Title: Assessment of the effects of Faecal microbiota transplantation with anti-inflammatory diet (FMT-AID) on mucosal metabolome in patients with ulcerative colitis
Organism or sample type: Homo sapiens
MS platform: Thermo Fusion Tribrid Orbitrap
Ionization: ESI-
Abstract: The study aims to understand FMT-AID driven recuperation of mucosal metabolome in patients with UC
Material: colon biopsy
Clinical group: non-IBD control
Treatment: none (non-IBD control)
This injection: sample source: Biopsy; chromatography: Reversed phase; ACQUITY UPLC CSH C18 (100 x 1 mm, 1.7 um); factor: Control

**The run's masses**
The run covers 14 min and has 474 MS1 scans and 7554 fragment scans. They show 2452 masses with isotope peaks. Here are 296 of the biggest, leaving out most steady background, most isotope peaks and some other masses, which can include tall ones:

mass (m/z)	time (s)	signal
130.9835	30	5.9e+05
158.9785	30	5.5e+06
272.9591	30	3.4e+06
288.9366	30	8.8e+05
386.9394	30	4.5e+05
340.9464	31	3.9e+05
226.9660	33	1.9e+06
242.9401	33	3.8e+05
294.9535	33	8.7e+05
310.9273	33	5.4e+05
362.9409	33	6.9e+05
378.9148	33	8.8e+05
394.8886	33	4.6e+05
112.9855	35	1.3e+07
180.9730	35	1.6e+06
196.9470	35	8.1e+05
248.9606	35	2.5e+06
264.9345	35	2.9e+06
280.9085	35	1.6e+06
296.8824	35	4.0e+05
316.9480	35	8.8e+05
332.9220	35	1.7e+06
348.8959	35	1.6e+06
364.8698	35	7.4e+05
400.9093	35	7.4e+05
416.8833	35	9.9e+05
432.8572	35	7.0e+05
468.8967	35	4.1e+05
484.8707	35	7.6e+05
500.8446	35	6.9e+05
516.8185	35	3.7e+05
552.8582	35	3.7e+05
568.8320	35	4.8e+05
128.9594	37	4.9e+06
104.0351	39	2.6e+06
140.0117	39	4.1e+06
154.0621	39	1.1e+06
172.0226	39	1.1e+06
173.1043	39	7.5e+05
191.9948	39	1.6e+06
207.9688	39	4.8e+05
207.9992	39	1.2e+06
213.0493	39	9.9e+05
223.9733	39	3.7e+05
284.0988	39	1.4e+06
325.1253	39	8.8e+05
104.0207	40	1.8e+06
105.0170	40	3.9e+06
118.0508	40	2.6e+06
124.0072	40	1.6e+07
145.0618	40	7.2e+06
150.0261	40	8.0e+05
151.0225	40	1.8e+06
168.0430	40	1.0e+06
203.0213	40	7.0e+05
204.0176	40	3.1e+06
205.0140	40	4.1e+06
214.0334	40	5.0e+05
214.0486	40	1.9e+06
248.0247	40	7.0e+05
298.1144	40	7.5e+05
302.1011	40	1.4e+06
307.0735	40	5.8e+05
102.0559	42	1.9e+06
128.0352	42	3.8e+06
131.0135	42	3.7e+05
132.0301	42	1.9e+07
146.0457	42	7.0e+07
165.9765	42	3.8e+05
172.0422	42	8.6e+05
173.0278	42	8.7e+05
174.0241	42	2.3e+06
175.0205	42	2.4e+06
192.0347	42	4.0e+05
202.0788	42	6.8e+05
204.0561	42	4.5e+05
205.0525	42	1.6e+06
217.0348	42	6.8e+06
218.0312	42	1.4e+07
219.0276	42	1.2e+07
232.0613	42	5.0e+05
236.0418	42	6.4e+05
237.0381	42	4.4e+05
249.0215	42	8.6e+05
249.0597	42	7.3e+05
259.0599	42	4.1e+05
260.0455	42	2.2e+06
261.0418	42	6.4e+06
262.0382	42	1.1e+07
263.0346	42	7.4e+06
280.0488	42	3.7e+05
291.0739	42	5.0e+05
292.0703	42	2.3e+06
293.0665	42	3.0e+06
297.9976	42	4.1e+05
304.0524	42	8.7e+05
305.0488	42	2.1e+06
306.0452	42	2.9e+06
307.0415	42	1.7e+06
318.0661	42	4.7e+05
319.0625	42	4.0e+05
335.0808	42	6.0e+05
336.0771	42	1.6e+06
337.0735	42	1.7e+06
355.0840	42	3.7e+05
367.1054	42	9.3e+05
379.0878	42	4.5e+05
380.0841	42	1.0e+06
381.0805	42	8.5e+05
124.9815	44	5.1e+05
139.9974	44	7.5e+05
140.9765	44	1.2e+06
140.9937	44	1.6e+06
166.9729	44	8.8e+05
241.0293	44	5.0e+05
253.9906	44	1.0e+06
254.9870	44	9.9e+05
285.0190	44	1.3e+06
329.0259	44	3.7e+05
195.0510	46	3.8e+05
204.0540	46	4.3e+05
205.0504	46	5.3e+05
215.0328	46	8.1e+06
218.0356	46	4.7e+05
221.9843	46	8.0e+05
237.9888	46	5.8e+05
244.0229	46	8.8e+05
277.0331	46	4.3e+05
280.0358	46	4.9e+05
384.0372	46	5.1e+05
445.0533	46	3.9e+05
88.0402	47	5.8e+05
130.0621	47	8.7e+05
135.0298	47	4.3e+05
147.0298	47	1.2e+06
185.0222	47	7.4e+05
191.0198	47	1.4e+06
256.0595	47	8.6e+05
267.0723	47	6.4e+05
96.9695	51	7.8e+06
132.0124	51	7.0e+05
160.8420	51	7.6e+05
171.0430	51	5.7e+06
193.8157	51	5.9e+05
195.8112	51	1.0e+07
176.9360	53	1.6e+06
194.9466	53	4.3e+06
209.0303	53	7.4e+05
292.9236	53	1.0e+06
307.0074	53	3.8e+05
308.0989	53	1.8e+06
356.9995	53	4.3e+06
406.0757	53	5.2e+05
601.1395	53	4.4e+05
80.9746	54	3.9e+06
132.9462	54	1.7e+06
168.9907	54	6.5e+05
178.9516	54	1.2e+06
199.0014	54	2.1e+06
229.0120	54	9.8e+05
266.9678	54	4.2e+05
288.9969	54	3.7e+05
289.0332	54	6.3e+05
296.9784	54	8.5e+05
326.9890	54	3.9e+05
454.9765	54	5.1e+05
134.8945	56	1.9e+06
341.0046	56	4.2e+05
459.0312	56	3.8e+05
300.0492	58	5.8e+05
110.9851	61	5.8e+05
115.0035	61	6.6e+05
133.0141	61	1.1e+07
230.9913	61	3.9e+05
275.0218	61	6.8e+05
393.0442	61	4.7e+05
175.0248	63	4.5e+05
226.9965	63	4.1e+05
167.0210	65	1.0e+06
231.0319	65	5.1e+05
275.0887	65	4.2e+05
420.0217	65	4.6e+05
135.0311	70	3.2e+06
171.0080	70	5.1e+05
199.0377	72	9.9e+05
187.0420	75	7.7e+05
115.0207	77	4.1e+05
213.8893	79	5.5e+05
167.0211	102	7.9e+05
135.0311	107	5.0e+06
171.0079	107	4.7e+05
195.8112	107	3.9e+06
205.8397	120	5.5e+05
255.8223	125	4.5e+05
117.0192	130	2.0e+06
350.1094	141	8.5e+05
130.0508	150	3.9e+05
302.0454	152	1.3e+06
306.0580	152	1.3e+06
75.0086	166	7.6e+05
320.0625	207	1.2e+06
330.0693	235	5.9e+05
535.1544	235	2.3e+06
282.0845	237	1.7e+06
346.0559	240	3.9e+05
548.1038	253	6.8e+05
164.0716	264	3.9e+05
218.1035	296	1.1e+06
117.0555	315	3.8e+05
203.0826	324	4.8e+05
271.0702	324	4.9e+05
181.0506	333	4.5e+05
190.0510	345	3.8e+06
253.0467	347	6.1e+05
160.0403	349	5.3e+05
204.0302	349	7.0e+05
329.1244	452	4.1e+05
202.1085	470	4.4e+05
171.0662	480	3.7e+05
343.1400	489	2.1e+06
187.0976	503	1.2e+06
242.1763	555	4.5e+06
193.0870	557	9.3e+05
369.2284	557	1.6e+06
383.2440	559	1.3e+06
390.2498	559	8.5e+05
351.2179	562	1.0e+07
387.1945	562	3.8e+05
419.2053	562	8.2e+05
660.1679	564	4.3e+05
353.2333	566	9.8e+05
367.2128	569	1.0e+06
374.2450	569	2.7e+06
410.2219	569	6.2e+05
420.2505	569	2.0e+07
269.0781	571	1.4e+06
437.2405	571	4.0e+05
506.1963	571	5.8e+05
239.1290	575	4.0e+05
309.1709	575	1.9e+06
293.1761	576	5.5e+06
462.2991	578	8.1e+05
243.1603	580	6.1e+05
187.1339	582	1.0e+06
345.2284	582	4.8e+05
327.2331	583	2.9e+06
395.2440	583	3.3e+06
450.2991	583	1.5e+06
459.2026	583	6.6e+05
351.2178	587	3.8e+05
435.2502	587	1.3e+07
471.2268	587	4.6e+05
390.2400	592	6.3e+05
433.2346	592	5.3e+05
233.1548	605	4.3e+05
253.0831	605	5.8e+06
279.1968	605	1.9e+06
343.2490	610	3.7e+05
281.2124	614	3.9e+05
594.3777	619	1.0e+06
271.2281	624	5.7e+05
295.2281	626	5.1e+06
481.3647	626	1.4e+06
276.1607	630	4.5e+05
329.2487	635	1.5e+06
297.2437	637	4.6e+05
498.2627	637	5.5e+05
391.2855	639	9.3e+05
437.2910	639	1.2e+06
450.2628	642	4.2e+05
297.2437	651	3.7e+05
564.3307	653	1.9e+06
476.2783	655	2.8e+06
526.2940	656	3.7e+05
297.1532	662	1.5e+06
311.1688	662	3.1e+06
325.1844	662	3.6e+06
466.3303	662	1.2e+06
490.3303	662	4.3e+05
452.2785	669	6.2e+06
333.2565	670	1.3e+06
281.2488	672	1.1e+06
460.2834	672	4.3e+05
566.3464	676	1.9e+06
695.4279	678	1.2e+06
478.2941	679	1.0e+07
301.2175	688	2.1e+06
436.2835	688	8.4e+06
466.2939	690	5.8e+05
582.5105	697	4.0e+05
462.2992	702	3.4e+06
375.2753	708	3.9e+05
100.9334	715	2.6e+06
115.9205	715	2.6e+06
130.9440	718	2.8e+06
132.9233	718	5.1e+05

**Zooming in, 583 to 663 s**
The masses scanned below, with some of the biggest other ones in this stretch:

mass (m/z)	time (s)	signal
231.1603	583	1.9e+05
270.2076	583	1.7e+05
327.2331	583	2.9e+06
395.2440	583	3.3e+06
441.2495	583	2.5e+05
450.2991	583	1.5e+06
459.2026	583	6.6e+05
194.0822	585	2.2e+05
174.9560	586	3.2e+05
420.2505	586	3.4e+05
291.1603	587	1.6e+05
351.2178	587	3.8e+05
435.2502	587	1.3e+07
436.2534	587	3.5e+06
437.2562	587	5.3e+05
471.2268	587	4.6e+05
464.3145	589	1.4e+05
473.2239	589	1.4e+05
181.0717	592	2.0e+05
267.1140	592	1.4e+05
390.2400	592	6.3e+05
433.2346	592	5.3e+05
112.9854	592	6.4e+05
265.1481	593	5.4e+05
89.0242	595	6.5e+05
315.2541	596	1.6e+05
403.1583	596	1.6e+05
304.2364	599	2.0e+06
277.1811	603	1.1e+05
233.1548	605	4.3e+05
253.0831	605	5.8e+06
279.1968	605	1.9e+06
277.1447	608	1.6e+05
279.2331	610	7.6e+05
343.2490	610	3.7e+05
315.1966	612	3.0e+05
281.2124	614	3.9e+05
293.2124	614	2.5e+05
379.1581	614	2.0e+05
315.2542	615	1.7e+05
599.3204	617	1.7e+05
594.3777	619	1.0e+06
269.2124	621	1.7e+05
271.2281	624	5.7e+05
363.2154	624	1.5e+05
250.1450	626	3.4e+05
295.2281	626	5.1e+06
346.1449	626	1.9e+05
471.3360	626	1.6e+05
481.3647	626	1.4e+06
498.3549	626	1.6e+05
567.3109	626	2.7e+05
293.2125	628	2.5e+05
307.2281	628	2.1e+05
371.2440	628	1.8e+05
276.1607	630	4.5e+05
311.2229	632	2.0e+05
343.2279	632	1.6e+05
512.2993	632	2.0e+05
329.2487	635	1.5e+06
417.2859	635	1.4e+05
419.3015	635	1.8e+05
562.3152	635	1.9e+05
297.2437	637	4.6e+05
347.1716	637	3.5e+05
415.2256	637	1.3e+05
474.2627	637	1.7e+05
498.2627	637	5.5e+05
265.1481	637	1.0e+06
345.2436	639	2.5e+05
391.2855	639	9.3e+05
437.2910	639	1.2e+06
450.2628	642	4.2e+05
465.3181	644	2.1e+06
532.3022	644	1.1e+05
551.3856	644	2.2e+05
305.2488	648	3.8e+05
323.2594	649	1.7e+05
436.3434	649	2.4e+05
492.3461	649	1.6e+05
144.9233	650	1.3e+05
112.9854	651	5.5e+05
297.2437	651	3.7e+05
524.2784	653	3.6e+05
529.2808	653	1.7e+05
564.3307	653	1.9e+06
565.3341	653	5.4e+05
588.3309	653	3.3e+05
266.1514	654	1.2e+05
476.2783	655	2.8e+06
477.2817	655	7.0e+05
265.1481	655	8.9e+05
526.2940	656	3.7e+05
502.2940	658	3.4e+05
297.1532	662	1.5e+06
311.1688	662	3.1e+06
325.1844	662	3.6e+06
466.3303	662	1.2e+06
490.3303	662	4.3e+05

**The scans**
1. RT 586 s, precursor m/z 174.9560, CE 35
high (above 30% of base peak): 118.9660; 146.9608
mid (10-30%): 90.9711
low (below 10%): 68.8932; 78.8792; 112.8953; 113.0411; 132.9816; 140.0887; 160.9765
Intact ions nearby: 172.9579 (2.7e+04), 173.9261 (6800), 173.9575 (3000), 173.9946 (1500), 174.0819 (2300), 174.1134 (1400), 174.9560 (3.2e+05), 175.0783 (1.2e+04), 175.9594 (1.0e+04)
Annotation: Reads as calcium adduct ion (CaC3H3O6-).

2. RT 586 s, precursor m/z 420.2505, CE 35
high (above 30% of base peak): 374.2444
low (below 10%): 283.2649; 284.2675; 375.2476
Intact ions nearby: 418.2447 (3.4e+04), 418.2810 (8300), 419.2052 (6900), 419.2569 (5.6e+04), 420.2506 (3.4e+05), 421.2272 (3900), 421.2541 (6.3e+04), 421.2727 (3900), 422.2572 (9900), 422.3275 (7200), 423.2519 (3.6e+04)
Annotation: Best ion formula, uncertain: C22H34N3O5-.
Annotated peaks: 374.2444 C21H32N3O3-

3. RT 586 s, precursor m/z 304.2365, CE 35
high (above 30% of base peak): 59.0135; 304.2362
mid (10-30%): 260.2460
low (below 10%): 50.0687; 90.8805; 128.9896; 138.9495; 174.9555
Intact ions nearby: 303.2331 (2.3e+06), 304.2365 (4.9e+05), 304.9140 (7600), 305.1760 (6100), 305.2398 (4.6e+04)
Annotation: Composition C20H31O2-; not identified further. The selected precursor is its M+1 isotope peak.

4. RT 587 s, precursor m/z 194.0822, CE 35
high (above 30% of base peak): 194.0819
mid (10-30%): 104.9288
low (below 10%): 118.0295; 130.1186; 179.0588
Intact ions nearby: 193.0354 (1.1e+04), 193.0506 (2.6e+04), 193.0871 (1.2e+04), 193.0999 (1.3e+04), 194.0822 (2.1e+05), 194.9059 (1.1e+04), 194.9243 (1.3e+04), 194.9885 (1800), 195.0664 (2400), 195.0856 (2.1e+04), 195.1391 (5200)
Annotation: Best ion formula, uncertain: C10H12NO3-.

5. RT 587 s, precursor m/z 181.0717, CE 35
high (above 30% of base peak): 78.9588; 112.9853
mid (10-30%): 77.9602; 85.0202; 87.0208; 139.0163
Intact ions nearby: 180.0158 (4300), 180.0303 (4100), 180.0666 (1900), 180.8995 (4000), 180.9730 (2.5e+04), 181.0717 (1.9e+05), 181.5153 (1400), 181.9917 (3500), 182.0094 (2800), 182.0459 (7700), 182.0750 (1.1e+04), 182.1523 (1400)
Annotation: Best ion formula, uncertain: C6H13O6-. Some main peaks are unassigned, so the spectrum may be mixed.

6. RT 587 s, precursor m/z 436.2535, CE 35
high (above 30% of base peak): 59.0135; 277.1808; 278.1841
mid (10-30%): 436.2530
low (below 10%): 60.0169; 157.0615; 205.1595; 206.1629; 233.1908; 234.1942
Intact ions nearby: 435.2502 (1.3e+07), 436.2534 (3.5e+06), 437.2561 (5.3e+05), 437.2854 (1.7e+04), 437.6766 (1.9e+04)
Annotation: Ion C23H35N2O6-, likely [M-H]- of C23H36N2O6; structure open. The selected precursor is its M+1 isotope peak.

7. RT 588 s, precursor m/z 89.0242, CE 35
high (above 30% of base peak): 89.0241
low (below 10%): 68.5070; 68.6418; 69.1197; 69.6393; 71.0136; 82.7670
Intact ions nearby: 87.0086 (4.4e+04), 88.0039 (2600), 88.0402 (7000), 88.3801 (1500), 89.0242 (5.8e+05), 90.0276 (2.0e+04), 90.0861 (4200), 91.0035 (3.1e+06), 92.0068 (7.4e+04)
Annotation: Composition C3H5O3-; not identified further. This scan alone may not settle the call.

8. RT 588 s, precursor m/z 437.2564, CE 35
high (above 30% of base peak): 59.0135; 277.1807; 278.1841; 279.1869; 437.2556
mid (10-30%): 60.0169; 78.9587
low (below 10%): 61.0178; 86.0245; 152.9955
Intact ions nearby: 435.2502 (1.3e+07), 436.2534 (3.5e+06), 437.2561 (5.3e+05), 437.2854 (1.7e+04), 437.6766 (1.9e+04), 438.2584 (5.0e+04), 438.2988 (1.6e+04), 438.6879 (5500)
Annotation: Not annotated.

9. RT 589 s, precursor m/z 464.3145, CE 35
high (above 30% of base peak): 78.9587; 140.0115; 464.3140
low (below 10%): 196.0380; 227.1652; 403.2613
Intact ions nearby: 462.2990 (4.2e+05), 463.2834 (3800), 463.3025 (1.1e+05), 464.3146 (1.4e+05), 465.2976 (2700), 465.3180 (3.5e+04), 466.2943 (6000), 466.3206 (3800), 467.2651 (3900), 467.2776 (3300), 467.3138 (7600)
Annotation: Likely the lipid LPE O-18:1 (C23H48NO6P, [M-H]-).
Annotated peaks: 78.9587 O3P-; 140.0115 C2H7NO4P-; 196.0380 C5H11NO5P-; 403.2613 C21H40O5P-; 464.3140 C23H47NO6P- precursor

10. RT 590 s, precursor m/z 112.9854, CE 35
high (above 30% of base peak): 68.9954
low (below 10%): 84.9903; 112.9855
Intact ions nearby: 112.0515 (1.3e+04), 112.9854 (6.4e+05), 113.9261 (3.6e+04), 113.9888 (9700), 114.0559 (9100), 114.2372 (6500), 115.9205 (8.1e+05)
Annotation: Best ion formula, uncertain: C2F3O2-.
Ranked candidates for C2HF3O2 [M-H]-: Trifluoroacetic acid, O=C(O)C(F)(F)F, p=0.49; none of these, p=0.51
Annotated peaks: 68.9954 CF3-; 112.9855 C2F3O2- precursor

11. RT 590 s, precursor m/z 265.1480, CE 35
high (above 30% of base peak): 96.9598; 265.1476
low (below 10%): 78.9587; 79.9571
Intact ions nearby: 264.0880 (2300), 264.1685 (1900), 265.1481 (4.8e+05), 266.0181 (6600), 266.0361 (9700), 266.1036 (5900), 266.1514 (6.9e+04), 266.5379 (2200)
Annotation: [M-H]- of C12H26O4S: Dodecyl sulfate, CCCCCCCCCCCCOS(=O)(=O)O, or an isomer much like it.
Annotated peaks: 96.9598 HO4S-; 265.1476 C12H25O4S- precursor

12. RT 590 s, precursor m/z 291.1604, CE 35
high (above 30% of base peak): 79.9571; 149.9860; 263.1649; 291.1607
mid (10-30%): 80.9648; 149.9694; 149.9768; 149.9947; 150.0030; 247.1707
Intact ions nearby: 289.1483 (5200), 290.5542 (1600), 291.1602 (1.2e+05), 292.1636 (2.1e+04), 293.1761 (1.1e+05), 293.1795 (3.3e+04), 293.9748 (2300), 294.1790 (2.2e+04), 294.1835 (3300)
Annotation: Best ion formula, uncertain: C17H23O4-. This scan alone may not settle the call.

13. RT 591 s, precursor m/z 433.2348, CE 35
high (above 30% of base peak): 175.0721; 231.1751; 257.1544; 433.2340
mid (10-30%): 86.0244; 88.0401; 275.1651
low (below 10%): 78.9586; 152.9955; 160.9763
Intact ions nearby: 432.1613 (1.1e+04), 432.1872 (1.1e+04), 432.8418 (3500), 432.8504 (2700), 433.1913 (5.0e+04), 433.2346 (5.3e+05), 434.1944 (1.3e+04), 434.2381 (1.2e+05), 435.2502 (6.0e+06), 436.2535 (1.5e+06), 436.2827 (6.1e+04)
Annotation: Best ion formula, uncertain: C23H33N2O6-.
Annotated peaks: 86.0244 C3H4NO2-; 88.0401 C3H6NO2-; 175.0721 C6H11N2O4-; 231.1751 C16H23O-; 257.1544 C17H21O2-; 275.1651 C17H23O3-; 433.2340 C23H33N2O6- precursor

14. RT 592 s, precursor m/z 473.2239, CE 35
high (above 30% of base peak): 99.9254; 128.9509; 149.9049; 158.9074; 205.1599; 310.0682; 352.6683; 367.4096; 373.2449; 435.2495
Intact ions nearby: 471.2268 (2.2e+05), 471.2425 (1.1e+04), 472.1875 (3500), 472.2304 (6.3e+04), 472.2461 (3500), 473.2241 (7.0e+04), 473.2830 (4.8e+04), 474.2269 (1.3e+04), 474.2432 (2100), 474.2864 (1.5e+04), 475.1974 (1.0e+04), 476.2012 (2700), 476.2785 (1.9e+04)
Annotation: Best ion formula, uncertain: C23H36ClN2O6-. The selected precursor is its M+2 isotope peak.

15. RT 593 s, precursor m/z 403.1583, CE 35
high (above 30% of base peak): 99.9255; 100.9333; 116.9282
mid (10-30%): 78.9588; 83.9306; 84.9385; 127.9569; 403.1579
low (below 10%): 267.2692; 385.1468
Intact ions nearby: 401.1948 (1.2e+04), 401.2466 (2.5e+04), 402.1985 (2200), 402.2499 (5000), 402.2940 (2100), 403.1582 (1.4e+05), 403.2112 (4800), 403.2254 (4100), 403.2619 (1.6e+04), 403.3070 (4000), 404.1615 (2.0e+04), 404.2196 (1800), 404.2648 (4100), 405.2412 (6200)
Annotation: Reads as iron adduct ion (FeC18H34NO3Cl-).

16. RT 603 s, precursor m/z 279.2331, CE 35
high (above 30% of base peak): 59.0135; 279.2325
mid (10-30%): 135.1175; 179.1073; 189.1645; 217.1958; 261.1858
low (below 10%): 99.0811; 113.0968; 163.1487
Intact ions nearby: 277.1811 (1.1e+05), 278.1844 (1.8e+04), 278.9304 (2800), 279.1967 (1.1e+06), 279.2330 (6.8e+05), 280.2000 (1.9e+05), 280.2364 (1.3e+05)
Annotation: Ion C18H31O2-, likely [M-H]- of C18H32O2; structure open.
Annotated peaks: 59.0135 C2H3O2-; 99.0811 C6H11O-; 113.0968 C7H13O-; 135.1175 C10H15-; 163.1487 C12H19-; 179.1073 C11H15O2-; 189.1645 C14H21-; 217.1958 C16H25-; 279.2325 C18H31O2- precursor

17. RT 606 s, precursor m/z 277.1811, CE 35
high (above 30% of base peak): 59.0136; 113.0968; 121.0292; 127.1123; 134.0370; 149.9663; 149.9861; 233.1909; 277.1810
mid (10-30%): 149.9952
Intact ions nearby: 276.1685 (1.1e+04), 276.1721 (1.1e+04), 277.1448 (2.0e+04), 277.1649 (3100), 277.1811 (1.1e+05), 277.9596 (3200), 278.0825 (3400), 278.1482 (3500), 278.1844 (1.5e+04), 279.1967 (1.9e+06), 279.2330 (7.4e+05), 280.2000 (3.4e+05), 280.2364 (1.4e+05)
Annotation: Ion C17H25O3-, likely [M-H]- of C17H26O3; structure open.
Annotated peaks: 59.0136 C2H3O2-; 113.0968 C7H13O-; 121.0292 C7H5O2-; 127.1123 C8H15O-; 134.0370 C8H6O2-•; 233.1909 C16H25O-; 277.1810 C17H25O3- precursor

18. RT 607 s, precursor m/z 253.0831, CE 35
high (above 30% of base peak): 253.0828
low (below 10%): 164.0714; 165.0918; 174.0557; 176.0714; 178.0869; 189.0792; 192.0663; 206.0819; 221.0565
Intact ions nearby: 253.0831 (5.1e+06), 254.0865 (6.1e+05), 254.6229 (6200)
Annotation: Composition C11H13N2O5-; not identified further. Class: Benzene and substituted derivatives.
Annotated peaks: 164.0714 C9H10NO2-; 165.0918 C10H13O2-; 174.0557 C10H8NO2-; 176.0714 C10H10NO2-; 178.0869 C10H12NO2-; 192.0663 C10H10NO3-; 221.0565 C10H9N2O4-; 253.0828 C11H13N2O5- precursor

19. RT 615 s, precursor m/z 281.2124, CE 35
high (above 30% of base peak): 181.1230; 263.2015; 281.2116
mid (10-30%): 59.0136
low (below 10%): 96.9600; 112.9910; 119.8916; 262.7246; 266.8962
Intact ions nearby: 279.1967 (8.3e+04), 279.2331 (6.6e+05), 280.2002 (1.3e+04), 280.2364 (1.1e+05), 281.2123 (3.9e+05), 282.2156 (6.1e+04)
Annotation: Composition C17H29O3-; not identified further.
Annotated peaks: 59.0136 C2H3O2-; 181.1230 C11H17O2-; 263.2015 C17H27O2-; 281.2116 C17H29O3- precursor

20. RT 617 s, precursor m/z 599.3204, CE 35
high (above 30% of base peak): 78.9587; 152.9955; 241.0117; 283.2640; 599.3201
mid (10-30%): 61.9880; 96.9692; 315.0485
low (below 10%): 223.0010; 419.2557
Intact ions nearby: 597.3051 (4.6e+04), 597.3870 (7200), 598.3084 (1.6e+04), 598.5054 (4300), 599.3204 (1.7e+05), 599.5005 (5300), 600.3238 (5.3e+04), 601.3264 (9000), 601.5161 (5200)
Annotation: Lipid LPI 18:0 (C27H53O12P, [M-H]-), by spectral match. Branching and the place of the chain on the backbone are not determined.
Annotated peaks: 78.9587 O3P-; 96.9692 H2O4P-; 152.9955 C3H6O5P-; 223.0010 C6H8O7P-; 241.0117 C6H10O8P-; 283.2640 C18H35O2-; 315.0485 C9H16O10P-; 419.2557 C21H40O6P-; 599.3201 C27H52O12P- precursor

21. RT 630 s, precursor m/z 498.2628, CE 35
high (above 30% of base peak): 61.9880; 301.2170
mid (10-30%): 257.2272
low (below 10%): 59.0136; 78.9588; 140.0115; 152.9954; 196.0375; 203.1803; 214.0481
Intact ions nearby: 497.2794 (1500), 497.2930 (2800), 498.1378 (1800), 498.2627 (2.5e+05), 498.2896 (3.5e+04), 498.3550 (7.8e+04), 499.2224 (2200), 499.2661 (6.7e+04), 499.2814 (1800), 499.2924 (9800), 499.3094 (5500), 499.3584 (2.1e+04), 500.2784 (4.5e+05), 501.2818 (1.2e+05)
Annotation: [M-H]- of LPE 20:5, C25H42NO7P (rule-based lipid annotation).
Annotated peaks: 59.0136 C2H3O2-; 78.9588 O3P-; 140.0115 C2H7NO4P-; 203.1803 C15H23-; 214.0481 C5H13NO6P-; 257.2272 C19H29-; 301.2170 C20H29O2-

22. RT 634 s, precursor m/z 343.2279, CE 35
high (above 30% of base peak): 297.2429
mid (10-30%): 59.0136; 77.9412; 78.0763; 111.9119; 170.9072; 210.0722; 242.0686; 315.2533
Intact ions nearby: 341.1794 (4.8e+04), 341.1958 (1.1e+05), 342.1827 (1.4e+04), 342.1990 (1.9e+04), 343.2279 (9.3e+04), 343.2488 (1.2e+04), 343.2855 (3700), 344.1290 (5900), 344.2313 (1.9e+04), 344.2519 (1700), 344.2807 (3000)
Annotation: Best ion formula, uncertain: C22H31O3-. Some main peaks are unassigned, so the spectrum may be mixed.

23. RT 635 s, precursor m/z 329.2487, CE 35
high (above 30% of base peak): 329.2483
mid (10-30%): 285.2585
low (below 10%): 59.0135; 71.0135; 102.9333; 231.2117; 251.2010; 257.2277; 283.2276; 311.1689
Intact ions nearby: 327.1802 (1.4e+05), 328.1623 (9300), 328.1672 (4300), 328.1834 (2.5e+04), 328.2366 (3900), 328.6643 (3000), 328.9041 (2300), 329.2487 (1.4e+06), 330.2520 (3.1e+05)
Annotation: Ion C22H33O2-, likely [M-H]- of C22H34O2; structure open.
Annotated peaks: 59.0135 C2H3O2-; 71.0135 C3H3O2-; 231.2117 C17H27-; 251.2010 C16H27O2-; 257.2277 C19H29-; 285.2585 C21H33-; 329.2483 C22H33O2- precursor

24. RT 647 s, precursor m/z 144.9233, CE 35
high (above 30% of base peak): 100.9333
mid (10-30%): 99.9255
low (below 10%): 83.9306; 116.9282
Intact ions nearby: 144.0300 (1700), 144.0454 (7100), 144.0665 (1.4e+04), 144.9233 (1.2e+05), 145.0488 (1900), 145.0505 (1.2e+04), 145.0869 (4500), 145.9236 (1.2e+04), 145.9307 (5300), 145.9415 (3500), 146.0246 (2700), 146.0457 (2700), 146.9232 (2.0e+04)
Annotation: Reads as inorganic or metal-containing ion.

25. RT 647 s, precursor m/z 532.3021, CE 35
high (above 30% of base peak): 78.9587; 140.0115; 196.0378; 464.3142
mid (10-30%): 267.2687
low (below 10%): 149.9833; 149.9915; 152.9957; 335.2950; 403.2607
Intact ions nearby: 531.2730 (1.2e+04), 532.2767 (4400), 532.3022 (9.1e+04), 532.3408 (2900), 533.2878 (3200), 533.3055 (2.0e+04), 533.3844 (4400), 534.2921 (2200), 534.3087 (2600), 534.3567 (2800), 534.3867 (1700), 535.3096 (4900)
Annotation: Tentatively the lipid LPE O-18:1 (C23H48NO6P, [M-H+HCOONa]-). This ion alone may not settle the call.
Annotated peaks: 78.9587 O3P-; 267.2687 C18H35O-; 335.2950 C22H39O2-; 403.2607 C21H40O5P-; 464.3142 C23H47NO6P-

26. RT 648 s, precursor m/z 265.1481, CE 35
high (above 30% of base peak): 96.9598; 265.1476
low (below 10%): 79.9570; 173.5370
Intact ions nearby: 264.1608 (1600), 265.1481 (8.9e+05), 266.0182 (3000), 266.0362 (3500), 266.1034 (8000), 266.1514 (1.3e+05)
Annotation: [M-H]- of C12H26O4S; probably Dodecyl sulfate, CCCCCCCCCCCCOS(=O)(=O)O or a near isomer.
Annotated peaks: 96.9598 HO4S-; 265.1476 C12H25O4S- precursor

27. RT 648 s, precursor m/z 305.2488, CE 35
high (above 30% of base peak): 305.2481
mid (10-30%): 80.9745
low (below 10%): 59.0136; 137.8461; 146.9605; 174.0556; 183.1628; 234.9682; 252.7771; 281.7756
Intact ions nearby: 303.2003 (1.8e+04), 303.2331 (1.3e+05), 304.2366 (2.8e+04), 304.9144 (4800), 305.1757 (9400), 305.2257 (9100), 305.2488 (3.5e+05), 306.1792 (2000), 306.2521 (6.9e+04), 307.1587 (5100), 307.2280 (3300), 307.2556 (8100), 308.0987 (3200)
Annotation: Composition C20H33O2-; not identified further. This scan alone may not settle the call.

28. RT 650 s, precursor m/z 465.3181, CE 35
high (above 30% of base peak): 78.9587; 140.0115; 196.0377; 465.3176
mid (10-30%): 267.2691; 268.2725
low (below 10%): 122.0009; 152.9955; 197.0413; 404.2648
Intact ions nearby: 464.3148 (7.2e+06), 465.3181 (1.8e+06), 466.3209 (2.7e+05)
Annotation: Composition C23H47NO6P-; not identified further. The selected precursor is its M+1 isotope peak.

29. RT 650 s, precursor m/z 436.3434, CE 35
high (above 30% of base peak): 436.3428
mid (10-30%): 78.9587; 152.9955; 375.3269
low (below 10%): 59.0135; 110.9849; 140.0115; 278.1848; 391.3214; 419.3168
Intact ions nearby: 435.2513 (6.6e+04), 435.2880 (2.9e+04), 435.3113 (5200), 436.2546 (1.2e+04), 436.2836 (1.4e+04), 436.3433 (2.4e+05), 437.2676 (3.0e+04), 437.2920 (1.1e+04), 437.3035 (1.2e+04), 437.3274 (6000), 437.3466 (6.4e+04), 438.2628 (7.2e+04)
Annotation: Composition C26H46NO4-; not identified further. This scan alone may not settle the call.

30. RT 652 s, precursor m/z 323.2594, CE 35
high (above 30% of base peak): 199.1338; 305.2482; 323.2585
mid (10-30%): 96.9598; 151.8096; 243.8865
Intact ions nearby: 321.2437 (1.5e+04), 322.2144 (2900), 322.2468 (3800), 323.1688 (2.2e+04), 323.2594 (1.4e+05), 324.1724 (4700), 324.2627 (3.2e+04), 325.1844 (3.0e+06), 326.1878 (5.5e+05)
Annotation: Tentatively the lipid FA 20:2;O (C20H36O3, [M-H]-).
Annotated peaks: 199.1338 C11H19O3-; 305.2482 C20H33O2-; 323.2585 C20H35O3- precursor

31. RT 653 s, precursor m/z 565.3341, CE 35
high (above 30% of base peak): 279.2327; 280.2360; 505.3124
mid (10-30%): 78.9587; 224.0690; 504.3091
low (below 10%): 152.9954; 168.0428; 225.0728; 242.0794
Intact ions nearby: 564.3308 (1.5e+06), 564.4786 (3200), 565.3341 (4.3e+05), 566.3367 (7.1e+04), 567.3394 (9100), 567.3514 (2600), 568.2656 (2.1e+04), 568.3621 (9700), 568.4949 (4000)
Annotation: Composition C27H51NO9P-; not identified further. The selected precursor is its M+1 isotope peak.

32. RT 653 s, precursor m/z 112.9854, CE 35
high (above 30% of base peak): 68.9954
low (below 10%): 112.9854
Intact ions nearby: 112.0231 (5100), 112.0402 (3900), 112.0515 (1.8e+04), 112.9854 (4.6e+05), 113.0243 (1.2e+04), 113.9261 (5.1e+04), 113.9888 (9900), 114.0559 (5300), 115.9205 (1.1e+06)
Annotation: Tentatively Trifluoroacetic acid, O=C(O)C(F)(F)F (C2HF3O2, [M-H]-).
Ranked candidates for C2HF3O2 [M-H]-: Trifluoroacetic acid, O=C(O)C(F)(F)F, p=0.53; none of these, p=0.47
Annotated peaks: 68.9954 CF3-; 112.9854 C2F3O2- precursor

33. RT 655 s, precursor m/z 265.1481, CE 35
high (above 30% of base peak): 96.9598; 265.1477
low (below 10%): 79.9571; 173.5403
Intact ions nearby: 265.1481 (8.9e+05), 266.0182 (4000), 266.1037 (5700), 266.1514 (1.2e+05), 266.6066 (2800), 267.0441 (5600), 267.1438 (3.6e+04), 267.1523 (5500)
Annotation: [M-H]- of C12H26O4S; probably Dodecyl sulfate, CCCCCCCCCCCCOS(=O)(=O)O or a near isomer.
Annotated peaks: 96.9598 HO4S-; 265.1477 C12H25O4S- precursor

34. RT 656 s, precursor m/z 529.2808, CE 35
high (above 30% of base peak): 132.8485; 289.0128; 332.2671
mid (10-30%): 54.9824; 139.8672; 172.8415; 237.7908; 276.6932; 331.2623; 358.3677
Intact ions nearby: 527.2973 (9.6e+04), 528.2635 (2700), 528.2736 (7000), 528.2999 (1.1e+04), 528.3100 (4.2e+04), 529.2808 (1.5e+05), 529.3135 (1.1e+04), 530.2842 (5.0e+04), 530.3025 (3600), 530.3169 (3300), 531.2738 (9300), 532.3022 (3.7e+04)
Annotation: Best ion formula, uncertain: C30H41O8-. Some main peaks are unassigned, so the spectrum may be mixed.

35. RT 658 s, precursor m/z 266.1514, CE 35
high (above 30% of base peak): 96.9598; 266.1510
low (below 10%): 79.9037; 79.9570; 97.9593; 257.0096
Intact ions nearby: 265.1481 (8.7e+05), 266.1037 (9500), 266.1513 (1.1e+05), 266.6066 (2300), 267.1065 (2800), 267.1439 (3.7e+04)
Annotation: Tentatively Dodecyl sulfate, CCCCCCCCCCCCOS(=O)(=O)O or a related isomer (C12H26O4S, [M-H]-). Class: Organic sulfuric acids and derivatives. The selected precursor is its M+1 isotope peak.

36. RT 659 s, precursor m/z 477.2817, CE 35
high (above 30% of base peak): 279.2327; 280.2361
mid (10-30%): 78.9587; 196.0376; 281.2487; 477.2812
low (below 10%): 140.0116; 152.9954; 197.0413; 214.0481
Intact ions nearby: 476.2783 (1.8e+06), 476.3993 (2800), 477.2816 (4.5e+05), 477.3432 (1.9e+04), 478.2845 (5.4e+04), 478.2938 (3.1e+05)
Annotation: Composition C23H43NO7P-; not identified further. The selected precursor is its M+1 isotope peak.

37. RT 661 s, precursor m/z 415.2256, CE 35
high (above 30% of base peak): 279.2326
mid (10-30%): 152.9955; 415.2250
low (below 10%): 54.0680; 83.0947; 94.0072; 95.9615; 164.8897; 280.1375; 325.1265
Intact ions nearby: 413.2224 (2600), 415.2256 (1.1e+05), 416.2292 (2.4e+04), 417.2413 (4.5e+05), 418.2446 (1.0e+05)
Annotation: Best ion formula, uncertain: C21H36O6P-.
Ranked candidates for C21H37O6P [M-H]-: CPA(18:2(9Z,12Z)/0:0), CCCCCC=CCC=CCCCCCCCC(=O)OCC1COP(=O)(O)O1, p=0.42; none of these, p=0.58
Annotated peaks: 152.9955 C3H6O5P-; 279.2326 C18H31O2-; 415.2250 C21H36O6P- precursor

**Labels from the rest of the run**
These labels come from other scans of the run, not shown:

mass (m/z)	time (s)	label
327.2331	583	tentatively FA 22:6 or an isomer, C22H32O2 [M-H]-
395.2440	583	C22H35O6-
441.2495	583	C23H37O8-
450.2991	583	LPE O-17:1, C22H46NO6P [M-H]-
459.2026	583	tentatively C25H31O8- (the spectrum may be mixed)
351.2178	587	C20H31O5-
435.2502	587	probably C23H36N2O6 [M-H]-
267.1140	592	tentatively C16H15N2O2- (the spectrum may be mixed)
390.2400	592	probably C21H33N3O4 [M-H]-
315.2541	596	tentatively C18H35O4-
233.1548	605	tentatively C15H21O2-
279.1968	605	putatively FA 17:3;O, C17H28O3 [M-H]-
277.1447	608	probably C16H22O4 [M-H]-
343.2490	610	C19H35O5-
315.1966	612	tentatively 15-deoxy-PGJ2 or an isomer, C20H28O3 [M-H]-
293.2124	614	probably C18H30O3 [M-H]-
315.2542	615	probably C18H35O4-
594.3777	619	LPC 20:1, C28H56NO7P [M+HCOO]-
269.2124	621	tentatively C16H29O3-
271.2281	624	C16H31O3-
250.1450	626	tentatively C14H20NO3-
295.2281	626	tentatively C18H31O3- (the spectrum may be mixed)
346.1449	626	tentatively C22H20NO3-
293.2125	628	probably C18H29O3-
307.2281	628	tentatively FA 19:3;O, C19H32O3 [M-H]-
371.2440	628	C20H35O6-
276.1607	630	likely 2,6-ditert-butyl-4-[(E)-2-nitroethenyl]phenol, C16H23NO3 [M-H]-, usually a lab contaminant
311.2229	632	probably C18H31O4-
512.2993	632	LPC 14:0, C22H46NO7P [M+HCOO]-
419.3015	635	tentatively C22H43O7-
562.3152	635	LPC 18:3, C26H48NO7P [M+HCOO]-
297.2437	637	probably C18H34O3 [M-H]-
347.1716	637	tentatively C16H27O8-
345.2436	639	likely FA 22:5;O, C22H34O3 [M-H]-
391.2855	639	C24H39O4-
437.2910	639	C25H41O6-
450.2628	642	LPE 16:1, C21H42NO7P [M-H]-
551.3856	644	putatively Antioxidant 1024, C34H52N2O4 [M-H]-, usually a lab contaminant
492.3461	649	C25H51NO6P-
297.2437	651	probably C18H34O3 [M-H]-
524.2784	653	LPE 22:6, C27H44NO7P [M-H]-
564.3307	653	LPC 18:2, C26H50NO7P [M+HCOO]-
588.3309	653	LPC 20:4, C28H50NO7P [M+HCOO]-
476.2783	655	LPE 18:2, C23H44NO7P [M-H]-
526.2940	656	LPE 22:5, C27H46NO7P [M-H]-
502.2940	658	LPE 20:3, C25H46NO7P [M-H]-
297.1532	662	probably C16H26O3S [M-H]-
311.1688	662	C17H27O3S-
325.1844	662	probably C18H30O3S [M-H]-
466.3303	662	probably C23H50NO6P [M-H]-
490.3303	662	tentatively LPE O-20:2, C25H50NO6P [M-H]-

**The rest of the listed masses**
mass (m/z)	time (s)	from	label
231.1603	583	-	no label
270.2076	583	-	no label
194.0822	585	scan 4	tentatively C10H12NO3-
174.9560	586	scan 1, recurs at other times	probably a calcium adduct ion (perhaps background, or a peak's tail)
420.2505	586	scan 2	tentatively C22H34N3O5-
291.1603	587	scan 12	tentatively C17H23O4-
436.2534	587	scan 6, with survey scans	probably an isotope peak of 435.2502
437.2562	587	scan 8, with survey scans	probably an isotope peak of 435.2502
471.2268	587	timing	probably [M+Cl]- of the molecule that gives 435.2502 (C23H36N2O6)
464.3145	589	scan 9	likely LPE O-18:1, C23H48NO6P [M-H]-
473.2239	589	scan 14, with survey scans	probably an isotope peak of 471.2268
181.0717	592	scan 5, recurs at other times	tentatively C6H13O6- (the spectrum may be mixed) (perhaps background, or a peak's tail)
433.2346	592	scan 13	tentatively C23H33N2O6-
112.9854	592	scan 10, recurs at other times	tentatively C2F3O2- (perhaps background, or a peak's tail)
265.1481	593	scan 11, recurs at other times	Dodecyl sulfate or an isomer, C12H26O4S [M-H]-, usually a lab contaminant (perhaps background, or a peak's tail)
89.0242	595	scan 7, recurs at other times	probably C3H5O3- (perhaps background, or a peak's tail)
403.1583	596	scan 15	probably an iron adduct ion
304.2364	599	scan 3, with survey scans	probably an isotope peak of 303.2331
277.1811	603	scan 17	probably C17H26O3 [M-H]-
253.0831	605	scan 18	C11H13N2O5-
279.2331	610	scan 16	probably C18H32O2 [M-H]-
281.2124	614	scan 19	C17H29O3-
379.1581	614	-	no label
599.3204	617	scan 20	putatively LPI 18:0, C27H53O12P [M-H]-
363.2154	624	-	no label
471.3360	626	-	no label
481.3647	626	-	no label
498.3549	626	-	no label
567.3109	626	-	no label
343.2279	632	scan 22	tentatively C22H31O3- (the spectrum may be mixed)
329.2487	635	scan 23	probably C22H34O2 [M-H]-
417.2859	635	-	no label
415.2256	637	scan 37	tentatively C21H36O6P-
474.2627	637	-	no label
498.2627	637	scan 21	LPE 20:5, C25H42NO7P [M-H]-
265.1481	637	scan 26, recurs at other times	likely Dodecyl sulfate or an isomer, C12H26O4S [M-H]-, usually a lab contaminant (perhaps background, or a peak's tail)
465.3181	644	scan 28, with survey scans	probably an isotope peak of 464.3148
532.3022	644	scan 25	tentatively LPE O-18:1, C23H48NO6P [M-H+HCOONa]-
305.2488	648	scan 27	probably C20H33O2-
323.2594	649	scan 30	tentatively FA 20:2;O, C20H36O3 [M-H]-
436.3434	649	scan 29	probably C26H46NO4-
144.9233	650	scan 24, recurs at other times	probably an inorganic or metal-containing ion (perhaps background, or a peak's tail)
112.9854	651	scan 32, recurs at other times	tentatively Trifluoroacetic acid, C2HF3O2 [M-H]-, usually a lab contaminant (perhaps background, or a peak's tail)
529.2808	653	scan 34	tentatively C30H41O8- (the spectrum may be mixed)
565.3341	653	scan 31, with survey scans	probably an isotope peak of 564.3307
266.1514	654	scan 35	perhaps an isotope peak of C12H25O4S-
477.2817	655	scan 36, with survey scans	probably an isotope peak of 476.2783
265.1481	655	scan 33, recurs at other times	likely Dodecyl sulfate or an isomer, C12H26O4S [M-H]-, usually a lab contaminant (perhaps background, or a peak's tail)

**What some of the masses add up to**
- At 587 s, 2 masses probably come from one molecule, C23H36N2O6: 435.2502 [M-H]- and 471.2268 [M+Cl]-.